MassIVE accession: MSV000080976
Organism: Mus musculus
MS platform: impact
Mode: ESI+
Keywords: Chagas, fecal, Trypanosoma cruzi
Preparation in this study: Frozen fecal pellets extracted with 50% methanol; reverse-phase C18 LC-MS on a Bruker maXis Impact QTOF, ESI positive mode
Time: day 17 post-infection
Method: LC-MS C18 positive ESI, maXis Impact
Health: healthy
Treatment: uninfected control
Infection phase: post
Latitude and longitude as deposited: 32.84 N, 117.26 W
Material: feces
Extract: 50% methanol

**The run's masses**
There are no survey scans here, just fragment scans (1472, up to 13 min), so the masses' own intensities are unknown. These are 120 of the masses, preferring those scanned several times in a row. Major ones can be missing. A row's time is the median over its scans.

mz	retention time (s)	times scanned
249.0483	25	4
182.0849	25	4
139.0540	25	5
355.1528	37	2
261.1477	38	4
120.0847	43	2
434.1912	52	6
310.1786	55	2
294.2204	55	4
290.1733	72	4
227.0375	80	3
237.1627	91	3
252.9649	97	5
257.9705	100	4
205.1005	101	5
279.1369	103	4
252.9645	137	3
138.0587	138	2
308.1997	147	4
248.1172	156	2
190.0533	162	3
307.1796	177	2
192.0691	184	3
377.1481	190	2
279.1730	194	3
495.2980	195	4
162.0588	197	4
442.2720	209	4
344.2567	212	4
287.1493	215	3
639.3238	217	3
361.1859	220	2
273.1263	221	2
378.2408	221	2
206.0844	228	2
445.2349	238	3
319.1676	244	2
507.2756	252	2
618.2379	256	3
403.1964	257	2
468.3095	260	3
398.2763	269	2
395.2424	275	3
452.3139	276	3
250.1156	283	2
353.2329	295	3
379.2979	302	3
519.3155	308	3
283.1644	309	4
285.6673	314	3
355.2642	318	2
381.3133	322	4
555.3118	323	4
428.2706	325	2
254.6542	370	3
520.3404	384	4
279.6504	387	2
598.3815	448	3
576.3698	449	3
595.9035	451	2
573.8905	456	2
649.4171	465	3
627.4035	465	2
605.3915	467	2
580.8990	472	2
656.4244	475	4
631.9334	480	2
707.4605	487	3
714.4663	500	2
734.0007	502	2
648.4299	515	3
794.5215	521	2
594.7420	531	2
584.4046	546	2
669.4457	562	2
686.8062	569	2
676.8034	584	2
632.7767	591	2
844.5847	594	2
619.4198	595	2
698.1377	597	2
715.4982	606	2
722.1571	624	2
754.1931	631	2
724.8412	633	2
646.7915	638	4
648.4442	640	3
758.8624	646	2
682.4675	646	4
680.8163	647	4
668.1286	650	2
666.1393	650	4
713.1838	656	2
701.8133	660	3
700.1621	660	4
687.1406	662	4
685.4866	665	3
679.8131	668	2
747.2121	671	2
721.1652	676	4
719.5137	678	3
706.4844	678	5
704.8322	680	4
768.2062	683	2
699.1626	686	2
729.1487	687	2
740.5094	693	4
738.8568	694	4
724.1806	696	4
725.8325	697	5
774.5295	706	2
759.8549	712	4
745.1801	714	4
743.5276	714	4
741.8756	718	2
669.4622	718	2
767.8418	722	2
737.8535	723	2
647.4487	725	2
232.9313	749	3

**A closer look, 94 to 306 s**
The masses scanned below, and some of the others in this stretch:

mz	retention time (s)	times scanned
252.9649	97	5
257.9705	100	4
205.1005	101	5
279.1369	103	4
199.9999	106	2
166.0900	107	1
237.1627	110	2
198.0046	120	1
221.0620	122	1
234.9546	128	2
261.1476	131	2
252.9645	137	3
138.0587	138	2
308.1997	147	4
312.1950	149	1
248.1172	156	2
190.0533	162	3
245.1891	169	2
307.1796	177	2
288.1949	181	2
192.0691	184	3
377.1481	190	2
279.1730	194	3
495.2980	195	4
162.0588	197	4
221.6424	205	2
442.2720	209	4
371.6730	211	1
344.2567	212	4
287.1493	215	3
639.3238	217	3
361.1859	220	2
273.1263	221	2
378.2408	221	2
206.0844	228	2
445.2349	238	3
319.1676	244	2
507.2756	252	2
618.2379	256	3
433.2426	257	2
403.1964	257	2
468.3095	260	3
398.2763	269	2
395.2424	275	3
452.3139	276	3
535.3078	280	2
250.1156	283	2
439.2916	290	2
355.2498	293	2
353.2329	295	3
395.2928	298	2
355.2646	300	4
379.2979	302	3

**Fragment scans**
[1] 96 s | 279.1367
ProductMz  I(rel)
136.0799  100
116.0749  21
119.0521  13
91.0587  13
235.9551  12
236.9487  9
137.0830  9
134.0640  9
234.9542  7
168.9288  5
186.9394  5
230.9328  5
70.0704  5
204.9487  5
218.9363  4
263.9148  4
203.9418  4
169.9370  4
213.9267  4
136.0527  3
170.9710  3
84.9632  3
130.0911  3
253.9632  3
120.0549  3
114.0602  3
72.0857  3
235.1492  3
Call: Ion C14H19N2O4+, likely [M+H]+ of C14H18N2O4; structure open. Much of the strong signal is not assigned to this ion.

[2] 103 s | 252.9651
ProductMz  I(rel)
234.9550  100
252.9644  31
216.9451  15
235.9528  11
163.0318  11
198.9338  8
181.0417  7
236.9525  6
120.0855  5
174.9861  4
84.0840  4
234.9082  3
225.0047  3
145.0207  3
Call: Reads as inorganic or metal-containing ion. (p = 0.80)

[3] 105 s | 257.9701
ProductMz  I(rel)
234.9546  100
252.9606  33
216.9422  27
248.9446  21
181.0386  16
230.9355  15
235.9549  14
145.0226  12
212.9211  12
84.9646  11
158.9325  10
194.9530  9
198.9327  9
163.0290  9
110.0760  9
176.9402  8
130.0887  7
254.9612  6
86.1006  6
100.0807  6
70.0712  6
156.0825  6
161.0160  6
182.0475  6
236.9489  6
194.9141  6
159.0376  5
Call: Reads as inorganic or metal-containing ion. (p = 0.80)

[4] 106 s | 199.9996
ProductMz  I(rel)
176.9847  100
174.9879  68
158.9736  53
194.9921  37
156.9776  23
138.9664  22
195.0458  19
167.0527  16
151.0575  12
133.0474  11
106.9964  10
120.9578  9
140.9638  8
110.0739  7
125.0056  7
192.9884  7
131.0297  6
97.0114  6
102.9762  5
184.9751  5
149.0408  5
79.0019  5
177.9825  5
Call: Reads as inorganic or metal-containing ion. (p = 0.80)

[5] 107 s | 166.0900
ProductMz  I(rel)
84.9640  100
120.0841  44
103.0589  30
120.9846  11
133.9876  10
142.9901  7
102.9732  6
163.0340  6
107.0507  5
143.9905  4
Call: Neutral losses: CH2O2 to 120.0841.

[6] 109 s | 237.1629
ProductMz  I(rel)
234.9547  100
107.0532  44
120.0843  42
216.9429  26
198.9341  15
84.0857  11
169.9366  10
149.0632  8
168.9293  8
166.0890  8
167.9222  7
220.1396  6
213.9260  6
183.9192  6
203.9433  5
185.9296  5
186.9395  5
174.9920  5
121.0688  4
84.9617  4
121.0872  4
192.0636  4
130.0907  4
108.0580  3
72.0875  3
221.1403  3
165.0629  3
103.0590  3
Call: Best ion formula, uncertain: C13H21N2O2+. The call may need more than this one scan. Much of the strong signal is not assigned to this ion.

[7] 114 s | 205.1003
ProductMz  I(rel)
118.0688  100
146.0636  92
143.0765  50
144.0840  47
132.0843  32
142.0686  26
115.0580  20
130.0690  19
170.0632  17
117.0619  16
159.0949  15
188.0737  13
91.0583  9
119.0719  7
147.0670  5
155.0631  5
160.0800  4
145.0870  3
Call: Ion C11H13N2O2+, likely [M+H]+ of C11H12N2O2; structure open. Much of the strong signal is not assigned to this ion.

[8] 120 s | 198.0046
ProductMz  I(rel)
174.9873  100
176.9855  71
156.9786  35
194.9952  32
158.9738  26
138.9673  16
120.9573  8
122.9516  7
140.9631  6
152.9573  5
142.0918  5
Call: Reads as inorganic or metal-containing ion. (p = 0.80)

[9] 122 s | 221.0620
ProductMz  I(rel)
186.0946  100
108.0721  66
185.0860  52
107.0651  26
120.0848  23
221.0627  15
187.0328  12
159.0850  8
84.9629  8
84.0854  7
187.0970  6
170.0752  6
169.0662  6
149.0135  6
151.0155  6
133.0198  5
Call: Best ion formula, uncertain: C9H15Cl2N2+. A better scan would help confirm this. Much of the strong signal is not assigned to this ion.

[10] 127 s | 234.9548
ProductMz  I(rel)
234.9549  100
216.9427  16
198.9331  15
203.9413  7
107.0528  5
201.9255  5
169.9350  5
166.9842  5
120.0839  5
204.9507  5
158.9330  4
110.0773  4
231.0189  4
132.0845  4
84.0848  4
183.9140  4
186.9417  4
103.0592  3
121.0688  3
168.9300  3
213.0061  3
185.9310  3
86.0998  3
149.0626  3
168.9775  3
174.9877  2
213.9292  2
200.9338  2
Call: Reads as inorganic or metal-containing ion. (p = 0.80)

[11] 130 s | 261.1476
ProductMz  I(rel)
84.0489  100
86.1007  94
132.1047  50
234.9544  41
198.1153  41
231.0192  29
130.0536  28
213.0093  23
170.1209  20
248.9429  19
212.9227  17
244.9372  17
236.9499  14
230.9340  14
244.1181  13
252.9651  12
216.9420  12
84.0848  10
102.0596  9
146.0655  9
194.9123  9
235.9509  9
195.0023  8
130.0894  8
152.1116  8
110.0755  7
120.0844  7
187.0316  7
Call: Best ion formula, uncertain: C16H21O3+. The call may need more than this one scan. Much of the strong signal is not assigned to this ion.

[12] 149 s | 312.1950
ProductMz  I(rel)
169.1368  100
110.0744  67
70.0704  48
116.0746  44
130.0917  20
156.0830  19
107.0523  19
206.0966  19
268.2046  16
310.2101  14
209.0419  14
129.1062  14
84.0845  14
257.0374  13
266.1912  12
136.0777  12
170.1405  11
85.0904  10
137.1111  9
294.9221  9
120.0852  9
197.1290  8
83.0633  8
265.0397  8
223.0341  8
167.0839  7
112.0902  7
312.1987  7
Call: Neutral losses: CO2 to 268.2046, CH2O2 to 266.1912.

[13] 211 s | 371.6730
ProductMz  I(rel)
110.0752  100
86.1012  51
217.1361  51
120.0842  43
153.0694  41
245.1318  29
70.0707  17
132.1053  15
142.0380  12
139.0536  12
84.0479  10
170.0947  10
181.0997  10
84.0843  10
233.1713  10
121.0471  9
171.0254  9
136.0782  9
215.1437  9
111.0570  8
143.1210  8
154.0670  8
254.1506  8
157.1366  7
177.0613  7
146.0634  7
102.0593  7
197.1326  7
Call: Unknown.

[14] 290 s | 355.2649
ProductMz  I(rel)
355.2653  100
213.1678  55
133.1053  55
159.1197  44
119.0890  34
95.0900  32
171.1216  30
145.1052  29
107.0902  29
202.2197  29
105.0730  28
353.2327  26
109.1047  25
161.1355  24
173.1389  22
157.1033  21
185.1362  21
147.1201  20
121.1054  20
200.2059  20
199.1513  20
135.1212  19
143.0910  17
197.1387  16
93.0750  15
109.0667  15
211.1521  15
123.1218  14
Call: Best ion formula, uncertain: C24H35O2+. Much of the strong signal is not assigned to this ion.

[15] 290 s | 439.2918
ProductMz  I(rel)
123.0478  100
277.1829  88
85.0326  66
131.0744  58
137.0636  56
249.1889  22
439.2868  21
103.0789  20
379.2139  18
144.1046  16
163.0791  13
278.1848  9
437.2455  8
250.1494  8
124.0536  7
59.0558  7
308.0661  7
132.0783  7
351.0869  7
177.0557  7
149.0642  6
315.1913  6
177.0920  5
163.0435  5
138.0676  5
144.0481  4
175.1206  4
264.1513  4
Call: Best ion formula, uncertain: C21H43O9+. This ion alone may not settle the call. Much of the strong signal is not assigned to this ion.

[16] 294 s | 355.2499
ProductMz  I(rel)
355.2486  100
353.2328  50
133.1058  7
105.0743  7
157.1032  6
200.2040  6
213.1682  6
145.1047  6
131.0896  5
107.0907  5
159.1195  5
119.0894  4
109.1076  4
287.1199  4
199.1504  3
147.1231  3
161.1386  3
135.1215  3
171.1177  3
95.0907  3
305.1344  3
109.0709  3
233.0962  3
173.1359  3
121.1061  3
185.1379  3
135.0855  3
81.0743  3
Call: Best ion formula, uncertain: C18H36NaO5+. This ion alone may not settle the call.

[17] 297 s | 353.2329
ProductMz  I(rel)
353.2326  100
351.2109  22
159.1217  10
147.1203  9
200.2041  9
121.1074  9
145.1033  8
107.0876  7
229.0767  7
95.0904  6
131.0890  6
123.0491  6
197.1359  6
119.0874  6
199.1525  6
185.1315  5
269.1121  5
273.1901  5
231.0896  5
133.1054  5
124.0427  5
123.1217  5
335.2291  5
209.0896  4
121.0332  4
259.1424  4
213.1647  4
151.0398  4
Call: Fragment formulas: 151.0398 C8H7O3+, 145.1033 C11H13+, 119.0874 C9H11+. Best ion formula, uncertain: C20H33O5+.

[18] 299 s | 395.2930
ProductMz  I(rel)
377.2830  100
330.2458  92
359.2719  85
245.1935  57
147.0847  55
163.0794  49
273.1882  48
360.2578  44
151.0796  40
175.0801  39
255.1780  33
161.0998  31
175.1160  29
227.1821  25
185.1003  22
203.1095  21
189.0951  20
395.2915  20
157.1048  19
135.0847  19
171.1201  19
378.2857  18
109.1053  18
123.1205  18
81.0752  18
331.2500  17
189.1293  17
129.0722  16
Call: Neutral losses: H2O to 377.2830, H2O + NH3 to 360.2578, 2 H2O to 359.2719.

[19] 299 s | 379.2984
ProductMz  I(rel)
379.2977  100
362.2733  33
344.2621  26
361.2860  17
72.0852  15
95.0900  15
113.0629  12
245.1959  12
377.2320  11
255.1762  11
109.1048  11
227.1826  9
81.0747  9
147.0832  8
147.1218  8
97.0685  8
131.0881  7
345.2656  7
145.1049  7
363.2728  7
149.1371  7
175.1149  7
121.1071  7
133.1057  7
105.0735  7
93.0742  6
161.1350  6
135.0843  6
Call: Fragments: 362.2733 C22H36NO3+, 361.2860 C22H37N2O2+, 344.2621 C22H34NO2+. Best ion formula, uncertain: C22H39N2O3+.

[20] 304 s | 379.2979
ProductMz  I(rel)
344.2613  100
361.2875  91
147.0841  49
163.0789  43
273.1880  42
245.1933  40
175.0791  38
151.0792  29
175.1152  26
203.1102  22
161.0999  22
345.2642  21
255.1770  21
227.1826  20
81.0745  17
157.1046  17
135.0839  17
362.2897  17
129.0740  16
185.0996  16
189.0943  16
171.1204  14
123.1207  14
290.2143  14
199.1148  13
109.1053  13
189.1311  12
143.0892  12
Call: Assigned ions: 361.2875 C22H37N2O2+, 344.2613 C22H34NO2+. Best ion formula, uncertain: C22H39N2O3+. Much of the strong signal is not assigned to this ion.

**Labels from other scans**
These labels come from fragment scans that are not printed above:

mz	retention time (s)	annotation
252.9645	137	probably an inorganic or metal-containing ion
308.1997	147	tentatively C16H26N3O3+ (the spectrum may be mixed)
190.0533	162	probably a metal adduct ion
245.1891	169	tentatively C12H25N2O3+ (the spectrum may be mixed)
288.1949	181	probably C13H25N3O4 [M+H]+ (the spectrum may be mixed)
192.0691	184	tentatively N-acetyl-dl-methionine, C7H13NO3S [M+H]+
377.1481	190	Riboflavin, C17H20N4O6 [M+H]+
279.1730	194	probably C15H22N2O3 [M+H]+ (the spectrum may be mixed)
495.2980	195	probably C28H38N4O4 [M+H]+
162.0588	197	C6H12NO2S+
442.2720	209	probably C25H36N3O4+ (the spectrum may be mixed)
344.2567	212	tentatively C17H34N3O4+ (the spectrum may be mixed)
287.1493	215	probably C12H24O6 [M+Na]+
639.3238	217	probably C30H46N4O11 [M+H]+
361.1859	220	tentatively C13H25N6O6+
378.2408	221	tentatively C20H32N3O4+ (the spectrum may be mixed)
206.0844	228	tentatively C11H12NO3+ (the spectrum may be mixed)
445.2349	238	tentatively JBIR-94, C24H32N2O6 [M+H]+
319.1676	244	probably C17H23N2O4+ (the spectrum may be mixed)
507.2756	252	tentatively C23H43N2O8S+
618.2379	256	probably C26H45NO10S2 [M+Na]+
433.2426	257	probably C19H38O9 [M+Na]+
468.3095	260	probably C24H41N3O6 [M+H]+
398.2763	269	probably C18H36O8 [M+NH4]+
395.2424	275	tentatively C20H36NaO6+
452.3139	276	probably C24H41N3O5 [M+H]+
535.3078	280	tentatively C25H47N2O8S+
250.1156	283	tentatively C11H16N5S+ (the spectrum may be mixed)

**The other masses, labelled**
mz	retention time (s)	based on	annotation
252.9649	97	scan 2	probably an inorganic or metal-containing ion
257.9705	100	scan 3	probably an inorganic or metal-containing ion
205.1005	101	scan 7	probably C11H12N2O2 [M+H]+ (the spectrum may be mixed)
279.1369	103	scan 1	probably C14H18N2O4 [M+H]+ (the spectrum may be mixed)
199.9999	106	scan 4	probably an inorganic or metal-containing ion
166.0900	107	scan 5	no label
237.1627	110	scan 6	tentatively C13H21N2O2+ (the spectrum may be mixed)
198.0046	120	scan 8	probably an inorganic or metal-containing ion
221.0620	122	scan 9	tentatively C9H15Cl2N2+ (the spectrum may be mixed)
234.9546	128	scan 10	probably an inorganic or metal-containing ion
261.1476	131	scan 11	tentatively C16H21O3+ (the spectrum may be mixed)
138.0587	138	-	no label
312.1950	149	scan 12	no label
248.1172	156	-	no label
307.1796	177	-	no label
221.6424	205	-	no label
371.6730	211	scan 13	no label
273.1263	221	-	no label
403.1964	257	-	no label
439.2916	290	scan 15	tentatively C21H43O9+ (the spectrum may be mixed)
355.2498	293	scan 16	tentatively C18H36NaO5+
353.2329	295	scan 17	tentatively C20H33O5+
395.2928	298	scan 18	no label
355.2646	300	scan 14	tentatively C24H35O2+ (the spectrum may be mixed)
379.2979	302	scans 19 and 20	tentatively C22H39N2O3+